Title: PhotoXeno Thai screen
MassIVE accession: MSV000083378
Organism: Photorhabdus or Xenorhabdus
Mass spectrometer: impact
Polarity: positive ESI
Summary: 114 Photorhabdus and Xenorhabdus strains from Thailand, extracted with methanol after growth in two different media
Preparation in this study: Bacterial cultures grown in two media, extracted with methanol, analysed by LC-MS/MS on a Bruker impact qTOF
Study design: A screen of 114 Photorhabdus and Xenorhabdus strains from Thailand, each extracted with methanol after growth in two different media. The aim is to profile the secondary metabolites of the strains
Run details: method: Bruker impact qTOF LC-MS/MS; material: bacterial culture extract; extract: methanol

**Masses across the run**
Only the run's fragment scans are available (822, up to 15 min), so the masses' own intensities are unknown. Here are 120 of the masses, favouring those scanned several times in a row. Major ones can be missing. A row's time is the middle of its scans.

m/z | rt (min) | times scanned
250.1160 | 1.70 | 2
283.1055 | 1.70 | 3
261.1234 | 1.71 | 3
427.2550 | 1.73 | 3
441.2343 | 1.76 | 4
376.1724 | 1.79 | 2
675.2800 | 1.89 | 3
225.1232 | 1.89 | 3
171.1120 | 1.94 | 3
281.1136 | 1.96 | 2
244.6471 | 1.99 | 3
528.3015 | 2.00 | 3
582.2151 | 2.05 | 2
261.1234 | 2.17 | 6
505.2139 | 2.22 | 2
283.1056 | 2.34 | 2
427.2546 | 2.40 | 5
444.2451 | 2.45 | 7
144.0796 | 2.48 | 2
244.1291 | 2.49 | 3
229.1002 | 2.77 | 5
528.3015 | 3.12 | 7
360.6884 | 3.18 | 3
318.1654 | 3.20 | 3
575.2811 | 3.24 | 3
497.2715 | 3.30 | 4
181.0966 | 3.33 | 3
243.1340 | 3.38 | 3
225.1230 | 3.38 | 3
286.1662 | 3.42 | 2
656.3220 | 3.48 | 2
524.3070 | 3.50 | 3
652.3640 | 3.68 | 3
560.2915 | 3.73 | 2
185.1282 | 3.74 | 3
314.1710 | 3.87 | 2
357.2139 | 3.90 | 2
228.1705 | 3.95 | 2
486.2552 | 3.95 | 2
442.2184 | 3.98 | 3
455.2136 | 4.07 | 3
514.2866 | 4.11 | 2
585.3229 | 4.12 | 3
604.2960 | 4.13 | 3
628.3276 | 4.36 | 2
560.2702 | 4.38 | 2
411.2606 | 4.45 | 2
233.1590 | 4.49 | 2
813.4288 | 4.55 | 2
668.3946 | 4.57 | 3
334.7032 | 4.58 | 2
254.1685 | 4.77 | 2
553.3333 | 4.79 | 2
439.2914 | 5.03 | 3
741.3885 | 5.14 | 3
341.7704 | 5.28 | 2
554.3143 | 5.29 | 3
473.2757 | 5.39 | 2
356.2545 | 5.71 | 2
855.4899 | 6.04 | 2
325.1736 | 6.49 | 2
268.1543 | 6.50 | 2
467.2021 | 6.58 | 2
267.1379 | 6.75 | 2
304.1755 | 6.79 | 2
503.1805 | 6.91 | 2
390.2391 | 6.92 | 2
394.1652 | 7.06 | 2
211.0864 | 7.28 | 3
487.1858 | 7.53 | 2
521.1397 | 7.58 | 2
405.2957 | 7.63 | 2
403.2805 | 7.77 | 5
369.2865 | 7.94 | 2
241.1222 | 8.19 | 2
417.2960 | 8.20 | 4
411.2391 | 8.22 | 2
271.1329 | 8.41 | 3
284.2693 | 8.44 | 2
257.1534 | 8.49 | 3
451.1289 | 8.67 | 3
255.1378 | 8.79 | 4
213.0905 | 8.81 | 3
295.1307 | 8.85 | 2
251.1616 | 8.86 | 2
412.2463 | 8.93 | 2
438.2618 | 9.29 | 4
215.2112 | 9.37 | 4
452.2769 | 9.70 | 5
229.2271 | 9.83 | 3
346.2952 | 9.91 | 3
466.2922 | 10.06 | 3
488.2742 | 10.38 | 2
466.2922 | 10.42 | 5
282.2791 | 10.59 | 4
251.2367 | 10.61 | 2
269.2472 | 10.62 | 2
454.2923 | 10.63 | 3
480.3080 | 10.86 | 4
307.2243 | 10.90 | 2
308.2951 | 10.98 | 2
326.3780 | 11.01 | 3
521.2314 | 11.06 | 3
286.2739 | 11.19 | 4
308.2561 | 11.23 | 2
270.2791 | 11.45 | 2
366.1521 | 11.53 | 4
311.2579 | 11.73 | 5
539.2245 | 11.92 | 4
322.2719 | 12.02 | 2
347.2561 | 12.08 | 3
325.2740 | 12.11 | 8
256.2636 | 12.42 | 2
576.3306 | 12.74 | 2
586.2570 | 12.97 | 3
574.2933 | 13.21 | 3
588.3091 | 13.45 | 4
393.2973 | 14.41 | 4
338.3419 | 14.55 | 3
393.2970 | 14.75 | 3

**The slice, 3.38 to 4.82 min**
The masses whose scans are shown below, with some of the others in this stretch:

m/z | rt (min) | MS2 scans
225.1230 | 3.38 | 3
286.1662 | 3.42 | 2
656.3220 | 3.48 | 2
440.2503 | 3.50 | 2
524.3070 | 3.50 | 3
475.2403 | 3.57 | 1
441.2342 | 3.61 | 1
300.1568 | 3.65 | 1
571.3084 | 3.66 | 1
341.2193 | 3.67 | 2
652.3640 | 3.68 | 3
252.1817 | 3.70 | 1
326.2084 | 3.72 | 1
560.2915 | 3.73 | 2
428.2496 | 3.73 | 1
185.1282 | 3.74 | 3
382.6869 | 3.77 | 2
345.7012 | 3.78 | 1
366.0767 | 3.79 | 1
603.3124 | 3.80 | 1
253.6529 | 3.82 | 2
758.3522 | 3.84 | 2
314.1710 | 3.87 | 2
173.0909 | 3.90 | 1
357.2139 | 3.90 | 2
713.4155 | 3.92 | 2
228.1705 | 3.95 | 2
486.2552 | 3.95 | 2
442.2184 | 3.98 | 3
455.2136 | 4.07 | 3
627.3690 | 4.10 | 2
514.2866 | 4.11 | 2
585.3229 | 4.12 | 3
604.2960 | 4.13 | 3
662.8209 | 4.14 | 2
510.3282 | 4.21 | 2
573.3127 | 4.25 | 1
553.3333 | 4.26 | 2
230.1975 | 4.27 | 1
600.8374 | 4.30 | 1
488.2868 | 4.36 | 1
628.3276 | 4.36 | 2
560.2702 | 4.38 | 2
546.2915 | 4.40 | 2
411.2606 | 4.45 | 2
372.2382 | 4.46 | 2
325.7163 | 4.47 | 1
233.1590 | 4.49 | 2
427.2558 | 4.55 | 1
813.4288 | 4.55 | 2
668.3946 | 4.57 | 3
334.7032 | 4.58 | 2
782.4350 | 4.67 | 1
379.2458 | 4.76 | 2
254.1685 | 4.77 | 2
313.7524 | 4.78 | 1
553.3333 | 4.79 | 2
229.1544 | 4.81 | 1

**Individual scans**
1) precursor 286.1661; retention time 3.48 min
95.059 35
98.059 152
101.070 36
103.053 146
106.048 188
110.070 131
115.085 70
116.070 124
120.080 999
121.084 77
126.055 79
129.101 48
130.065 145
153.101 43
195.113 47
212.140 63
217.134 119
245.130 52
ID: By mass alone: 116.070 C5H10NO2+, 115.085 C5H11N2O+, 106.048 C3H8NO3+. Formula: undetermined. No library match.

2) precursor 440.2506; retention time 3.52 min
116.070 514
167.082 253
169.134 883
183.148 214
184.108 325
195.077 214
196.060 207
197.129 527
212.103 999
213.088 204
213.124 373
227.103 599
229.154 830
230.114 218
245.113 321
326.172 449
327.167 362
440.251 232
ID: Ion C20H34N5O6+, likely [M+H]+ of C20H33N5O6; structure open. Confidence 0.94.

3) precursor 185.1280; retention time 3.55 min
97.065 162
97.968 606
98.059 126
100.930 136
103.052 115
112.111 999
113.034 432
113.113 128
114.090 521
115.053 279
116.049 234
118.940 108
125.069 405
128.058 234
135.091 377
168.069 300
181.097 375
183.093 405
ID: Ion C9H17N2O2+, likely [M+H]+ of C9H16N2O2; structure open. A better scan would help confirm this. Confidence 0.77.

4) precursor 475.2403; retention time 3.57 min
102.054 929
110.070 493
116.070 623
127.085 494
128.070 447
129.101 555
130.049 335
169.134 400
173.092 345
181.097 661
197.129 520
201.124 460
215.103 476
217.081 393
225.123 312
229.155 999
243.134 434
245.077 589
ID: Ion C20H35N4O9+, likely [M+H]+ of C20H34N4O9; structure open. Confidence 0.90. Class: Polypeptides. A better scan would help confirm this.

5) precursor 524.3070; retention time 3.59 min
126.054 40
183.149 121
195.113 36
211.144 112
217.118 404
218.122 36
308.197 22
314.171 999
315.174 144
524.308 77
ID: Fragments: 211.144 C11H19N2O2+, 183.149 C10H19N2O+, 126.054 C6H8NO2+. Ion C25H42N5O7+, likely [M+H]+ of C25H41N5O7; structure open. Confidence 0.99. Class: Polypeptides.
Candidates for C25H41N5O7 [M+H]+, with the chance of each: CCC(C)C(NC(=O)C1CCCN1)C(=O)N1CCCC1C(=O)N1CCCC1C(=O)NC(C(=O)O)C(C)O (in silico): 0.16; CC(C)CC(NC(=O)C1CCCN1)C(=O)N1CCCC1C(=O)N1CCCC1C(=O)NC(C(=O)O)C(C)O (in silico): 0.08; something else: 0.76

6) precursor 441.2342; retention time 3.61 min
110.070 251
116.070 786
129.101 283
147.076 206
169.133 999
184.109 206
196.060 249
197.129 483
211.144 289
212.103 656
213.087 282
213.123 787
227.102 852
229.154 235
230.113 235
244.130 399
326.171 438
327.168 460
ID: Ion C20H33N4O7+, likely [M+H]+ of C20H32N4O7; structure open. A better scan would help confirm this. Confidence 0.91.

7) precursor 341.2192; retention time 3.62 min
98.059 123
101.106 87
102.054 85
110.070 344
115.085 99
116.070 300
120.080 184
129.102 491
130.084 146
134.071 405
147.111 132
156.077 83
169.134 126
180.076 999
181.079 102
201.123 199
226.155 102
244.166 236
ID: Best ion formula, uncertain: C16H29N4O4+. A better scan would help confirm this. Confidence 0.58.
Candidates for C16H28N4O4 [M+H]+, with the chance of each: Pro-Lys-Pro, NCCCCC(NC(=O)C1CCCN1)C(=O)N1CCCC1C(=O)O: 0.24; prolylprolyllysine, NCCCCC(NC(=O)C1CCCN1C(=O)C1CCCN1)C(=O)O: 0.03; something else: 0.73

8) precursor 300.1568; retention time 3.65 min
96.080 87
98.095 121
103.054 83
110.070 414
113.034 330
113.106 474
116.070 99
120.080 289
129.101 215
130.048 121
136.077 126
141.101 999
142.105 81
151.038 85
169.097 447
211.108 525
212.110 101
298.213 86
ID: By mass alone: 116.070 C5H10NO2+, 113.106 C6H13N2+, 98.095 C6H12N+. Formula: undetermined. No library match.

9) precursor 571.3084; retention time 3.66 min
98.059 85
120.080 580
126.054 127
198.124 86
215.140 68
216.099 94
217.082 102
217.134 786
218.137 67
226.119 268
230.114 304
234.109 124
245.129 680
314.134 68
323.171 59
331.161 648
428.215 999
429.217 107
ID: [M+H]+ of C25H42N6O9; a weak lead is CCC(C)C(NC(=O)C(N)CCC(=O)O)C(=O)NC(C(=O)N1CCCC1C(=O)NC(CC(N)=O)C(=O)O)C(C)C or something close to it. A better scan would help confirm this. Confidence 0.50.
Candidates for C25H42N6O9 [M+H]+, with the chance of each: CCC(C)C(NC(=O)C(N)CCC(=O)O)C(=O)NC(C(=O)N1CCCC1C(=O)NC(CC(N)=O)C(=O)O)C(C)C: 0.11; something else: 0.89

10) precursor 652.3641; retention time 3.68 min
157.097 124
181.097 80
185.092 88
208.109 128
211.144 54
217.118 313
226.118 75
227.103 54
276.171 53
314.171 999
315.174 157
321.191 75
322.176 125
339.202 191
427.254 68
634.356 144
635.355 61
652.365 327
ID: Assigned product ions: 634.356 C30H48N7O8+, 226.118 C10H16N3O3+, 211.144 C11H19N2O2+, 185.092 C8H13N2O3+, 181.097 C9H13N2O2+, 157.097 C7H13N2O2+. Ion C30H50N7O9+, likely [M+H]+ of C30H49N7O9; structure open. Confidence 0.94. Class: Polypeptides.
Candidates for C30H49N7O9 [M+H]+, with the chance of each: CC(C)CC(NC(=O)C1CCCN1C(=O)C(N)CCC(N)=O)C(=O)N1CCCC1C(=O)N1CCCC1C(=O)NC(C(=O)O)C(C)O (in silico): 0.16; something else: 0.84

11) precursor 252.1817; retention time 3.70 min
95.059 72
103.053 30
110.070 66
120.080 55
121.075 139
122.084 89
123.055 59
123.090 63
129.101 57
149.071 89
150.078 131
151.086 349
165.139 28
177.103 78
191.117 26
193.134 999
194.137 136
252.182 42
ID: Formula: undetermined. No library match.

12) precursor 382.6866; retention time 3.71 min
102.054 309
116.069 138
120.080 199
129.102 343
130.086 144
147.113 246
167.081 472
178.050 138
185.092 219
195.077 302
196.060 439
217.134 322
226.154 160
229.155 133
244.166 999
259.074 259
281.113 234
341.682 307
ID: By mass alone: 116.069 C5H10NO2+, 102.054 C4H8NO2+. Formula: undetermined. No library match.

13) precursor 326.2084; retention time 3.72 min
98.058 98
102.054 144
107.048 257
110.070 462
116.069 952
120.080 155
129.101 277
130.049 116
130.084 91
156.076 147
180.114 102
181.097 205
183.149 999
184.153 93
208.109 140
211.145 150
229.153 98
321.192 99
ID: Ion C16H28N3O4+, likely [M+H]+ of C16H27N3O4; structure open. A better scan would help confirm this. Confidence 0.72.

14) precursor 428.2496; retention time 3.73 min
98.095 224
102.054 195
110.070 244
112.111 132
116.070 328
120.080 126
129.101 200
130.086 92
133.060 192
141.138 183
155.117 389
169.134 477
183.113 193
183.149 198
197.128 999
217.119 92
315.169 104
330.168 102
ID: Ion C19H34N5O6+, likely [M+H]+ of C19H33N5O6; structure open. A better scan would help confirm this. Confidence 0.86.

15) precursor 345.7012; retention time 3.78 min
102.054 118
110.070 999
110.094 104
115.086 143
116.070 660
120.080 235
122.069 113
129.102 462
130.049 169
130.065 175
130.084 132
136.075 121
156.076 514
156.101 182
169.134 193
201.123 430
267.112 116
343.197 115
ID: By mass alone: 116.070 C5H10NO2+, 115.086 C5H11N2O+, 102.054 C4H8NO2+. Formula: undetermined. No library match.

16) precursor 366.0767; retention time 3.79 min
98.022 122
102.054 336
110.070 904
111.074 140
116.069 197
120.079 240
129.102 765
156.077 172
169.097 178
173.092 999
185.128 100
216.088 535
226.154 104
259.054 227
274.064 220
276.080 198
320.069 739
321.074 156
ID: Mass differences fit CH2O2 to 320.069. By mass alone: 116.069 C5H10NO2+, 102.054 C4H8NO2+. Ranked ion formulas (unconfirmed): C12H20N3O6S2+, score 0.36. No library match.

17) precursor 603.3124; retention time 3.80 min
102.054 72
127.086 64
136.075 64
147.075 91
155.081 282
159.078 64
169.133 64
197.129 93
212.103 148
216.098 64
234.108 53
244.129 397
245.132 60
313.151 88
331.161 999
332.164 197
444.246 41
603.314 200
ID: Ion C29H43N6O8+, likely [M+H]+ of C29H42N6O8; structure open. Confidence 0.89.
Candidates for C29H42N6O8 [M+H]+, with the chance of each: CC(C)C(N)C(=O)N1CCCC1C(=O)NC(Cc1ccc(O)cc1)C(=O)N1CCCC1C(=O)NC(CCC(N)=O)C(=O)O: 0.43; something else: 0.57

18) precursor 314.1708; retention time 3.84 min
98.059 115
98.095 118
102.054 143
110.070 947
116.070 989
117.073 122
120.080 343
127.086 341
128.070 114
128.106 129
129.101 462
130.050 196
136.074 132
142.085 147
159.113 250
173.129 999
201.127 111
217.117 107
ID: By mass alone: 116.070 C5H10NO2+, 102.054 C4H8NO2+, 98.095 C6H12N+. Formula: undetermined. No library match.

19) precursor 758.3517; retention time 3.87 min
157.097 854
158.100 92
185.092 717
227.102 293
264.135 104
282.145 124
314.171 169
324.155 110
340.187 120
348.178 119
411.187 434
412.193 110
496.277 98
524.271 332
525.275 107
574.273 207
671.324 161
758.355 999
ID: Fragments: 671.324 C29H47N6O12+, 185.092 C8H13N2O3+, 157.097 C7H13N2O2+. Best ion formula, uncertain: C32H52N7O14+. Confidence 0.68.

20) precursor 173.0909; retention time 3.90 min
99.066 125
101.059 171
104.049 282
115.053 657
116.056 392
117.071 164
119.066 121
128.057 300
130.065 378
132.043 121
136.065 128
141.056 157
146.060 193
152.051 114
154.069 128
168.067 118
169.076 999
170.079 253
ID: Formula: undetermined. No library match.

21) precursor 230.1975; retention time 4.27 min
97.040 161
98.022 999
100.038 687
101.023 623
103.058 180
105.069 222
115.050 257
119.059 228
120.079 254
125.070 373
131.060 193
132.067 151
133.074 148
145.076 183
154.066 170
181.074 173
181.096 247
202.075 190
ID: Formula: undetermined. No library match.

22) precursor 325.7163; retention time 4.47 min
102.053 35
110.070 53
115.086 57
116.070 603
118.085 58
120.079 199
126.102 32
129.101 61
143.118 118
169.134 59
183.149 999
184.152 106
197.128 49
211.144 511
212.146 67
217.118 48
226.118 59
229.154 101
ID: By mass alone: 118.085 C5H12NO2+, 116.070 C5H10NO2+, 115.086 C5H11N2O+. Formula: undetermined. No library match.

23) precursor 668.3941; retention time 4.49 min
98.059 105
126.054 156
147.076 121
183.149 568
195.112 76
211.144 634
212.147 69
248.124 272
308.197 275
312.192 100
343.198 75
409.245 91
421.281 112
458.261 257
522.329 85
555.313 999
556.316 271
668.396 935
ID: [M+H]+ of C31H53N7O9; a weak lead is CCC(C)C(N)C(=O)N1CCCC1C(=O)N1CCCC1C(=O)NC(CC(C)C)C(=O)NC(C(=O)NC(CCC(N)=O)C(=O)O)C(C)O or something close to it. Confidence 0.52. Class: Polypeptides.
Candidates for C31H53N7O9 [M+H]+, with the chance of each: CCC(C)C(N)C(=O)N1CCCC1C(=O)N1CCCC1C(=O)NC(CC(C)C)C(=O)NC(C(=O)NC(CCC(N)=O)C(=O)O)C(C)O: 0.37; CCC(C)C(N)C(=O)N1CCCC1C(=O)N1CCCC1C(=O)NC(C(=O)NC(C(=O)NC(CCC(N)=O)C(=O)O)C(C)O)C(C)CC (in silico): 0.03; something else: 0.60

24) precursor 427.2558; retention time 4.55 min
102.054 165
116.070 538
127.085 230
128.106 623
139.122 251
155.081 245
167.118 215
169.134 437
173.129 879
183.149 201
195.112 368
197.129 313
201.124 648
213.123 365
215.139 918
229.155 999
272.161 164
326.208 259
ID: Ion C20H35N4O6+, likely [M+H]+ of C20H34N4O6; structure open. A better scan would help confirm this. Confidence 0.74.

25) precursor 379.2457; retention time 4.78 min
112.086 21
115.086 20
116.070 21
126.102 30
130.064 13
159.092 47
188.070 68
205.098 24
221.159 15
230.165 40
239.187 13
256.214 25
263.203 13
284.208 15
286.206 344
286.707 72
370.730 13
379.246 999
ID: By mass alone: 116.070 C5H10NO2+, 115.086 C5H11N2O+. Formula: undetermined. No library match.

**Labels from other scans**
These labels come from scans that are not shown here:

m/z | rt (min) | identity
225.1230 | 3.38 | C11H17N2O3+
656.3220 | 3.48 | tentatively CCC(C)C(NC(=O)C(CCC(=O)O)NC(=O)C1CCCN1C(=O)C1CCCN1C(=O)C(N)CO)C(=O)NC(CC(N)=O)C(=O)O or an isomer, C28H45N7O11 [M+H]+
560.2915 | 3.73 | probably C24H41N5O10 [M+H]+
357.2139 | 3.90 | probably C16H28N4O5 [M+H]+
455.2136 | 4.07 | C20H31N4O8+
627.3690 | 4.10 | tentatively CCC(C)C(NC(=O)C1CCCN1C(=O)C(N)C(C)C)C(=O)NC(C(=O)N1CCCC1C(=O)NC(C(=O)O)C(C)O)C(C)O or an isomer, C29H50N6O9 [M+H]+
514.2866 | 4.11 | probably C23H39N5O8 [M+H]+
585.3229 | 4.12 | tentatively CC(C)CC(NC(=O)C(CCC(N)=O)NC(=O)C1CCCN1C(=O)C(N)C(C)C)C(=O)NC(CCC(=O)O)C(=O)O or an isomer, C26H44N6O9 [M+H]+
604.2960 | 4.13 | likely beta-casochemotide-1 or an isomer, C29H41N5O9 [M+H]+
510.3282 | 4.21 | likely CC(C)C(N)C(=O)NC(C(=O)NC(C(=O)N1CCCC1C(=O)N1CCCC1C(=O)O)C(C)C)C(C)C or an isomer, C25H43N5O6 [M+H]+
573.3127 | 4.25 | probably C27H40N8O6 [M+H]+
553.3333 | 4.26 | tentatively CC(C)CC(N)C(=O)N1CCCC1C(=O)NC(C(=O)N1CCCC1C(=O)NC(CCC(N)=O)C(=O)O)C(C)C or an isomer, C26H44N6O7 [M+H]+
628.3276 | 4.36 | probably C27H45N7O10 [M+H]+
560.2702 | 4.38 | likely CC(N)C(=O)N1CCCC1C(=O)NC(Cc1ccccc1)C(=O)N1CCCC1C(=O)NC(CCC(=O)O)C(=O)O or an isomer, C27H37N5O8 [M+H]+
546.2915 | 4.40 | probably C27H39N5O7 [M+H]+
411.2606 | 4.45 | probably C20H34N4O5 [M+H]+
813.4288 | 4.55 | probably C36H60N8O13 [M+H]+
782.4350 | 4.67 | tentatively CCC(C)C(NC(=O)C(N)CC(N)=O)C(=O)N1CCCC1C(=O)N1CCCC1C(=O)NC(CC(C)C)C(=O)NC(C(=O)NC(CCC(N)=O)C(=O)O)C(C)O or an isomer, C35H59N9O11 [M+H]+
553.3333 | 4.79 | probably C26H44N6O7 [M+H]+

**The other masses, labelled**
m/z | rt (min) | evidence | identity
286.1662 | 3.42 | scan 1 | unlabelled
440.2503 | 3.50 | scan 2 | probably C20H33N5O6 [M+H]+
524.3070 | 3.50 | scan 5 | probably C25H41N5O7 [M+H]+
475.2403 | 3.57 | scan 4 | probably C20H34N4O9 [M+H]+
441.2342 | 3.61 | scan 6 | probably C20H32N4O7 [M+H]+
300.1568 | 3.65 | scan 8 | unlabelled
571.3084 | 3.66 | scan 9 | tentatively CCC(C)C(NC(=O)C(N)CCC(=O)O)C(=O)NC(C(=O)N1CCCC1C(=O)NC(CC(N)=O)C(=O)O)C(C)C or an isomer, C25H42N6O9 [M+H]+
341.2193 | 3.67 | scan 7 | tentatively C16H29N4O4+
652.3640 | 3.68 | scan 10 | probably C30H49N7O9 [M+H]+
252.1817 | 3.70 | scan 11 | unlabelled
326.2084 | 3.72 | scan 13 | probably C16H27N3O4 [M+H]+
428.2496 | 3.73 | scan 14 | probably C19H33N5O6 [M+H]+
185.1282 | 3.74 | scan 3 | probably C9H16N2O2 [M+H]+
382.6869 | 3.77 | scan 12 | unlabelled
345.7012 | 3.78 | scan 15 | unlabelled
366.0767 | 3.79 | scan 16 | unlabelled
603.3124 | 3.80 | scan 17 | probably C29H42N6O8 [M+H]+
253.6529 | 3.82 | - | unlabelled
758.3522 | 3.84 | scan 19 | tentatively C32H52N7O14+
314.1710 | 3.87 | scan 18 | unlabelled
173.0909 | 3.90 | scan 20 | unlabelled
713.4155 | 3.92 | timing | probably [2M+H]+ of the molecule that gives 357.2139 (C16H28N4O5)
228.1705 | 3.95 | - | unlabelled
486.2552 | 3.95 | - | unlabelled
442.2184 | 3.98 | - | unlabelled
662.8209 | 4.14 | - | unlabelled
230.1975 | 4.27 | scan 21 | unlabelled
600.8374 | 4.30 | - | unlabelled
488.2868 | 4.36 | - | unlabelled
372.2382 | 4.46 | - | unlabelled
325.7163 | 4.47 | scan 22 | unlabelled
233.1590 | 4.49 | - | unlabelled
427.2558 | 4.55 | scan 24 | probably C20H34N4O6 [M+H]+
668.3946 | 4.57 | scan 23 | tentatively CCC(C)C(N)C(=O)N1CCCC1C(=O)N1CCCC1C(=O)NC(CC(C)C)C(=O)NC(C(=O)NC(CCC(N)=O)C(=O)O)C(C)O or an isomer, C31H53N7O9 [M+H]+
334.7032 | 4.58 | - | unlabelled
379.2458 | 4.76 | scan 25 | unlabelled
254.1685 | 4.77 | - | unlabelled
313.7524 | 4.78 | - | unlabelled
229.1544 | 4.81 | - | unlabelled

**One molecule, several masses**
- At 3.90 min, 2 masses probably come from one molecule, C16H28N4O5: 357.2139 [M+H]+ and 713.4155 [2M+H]+.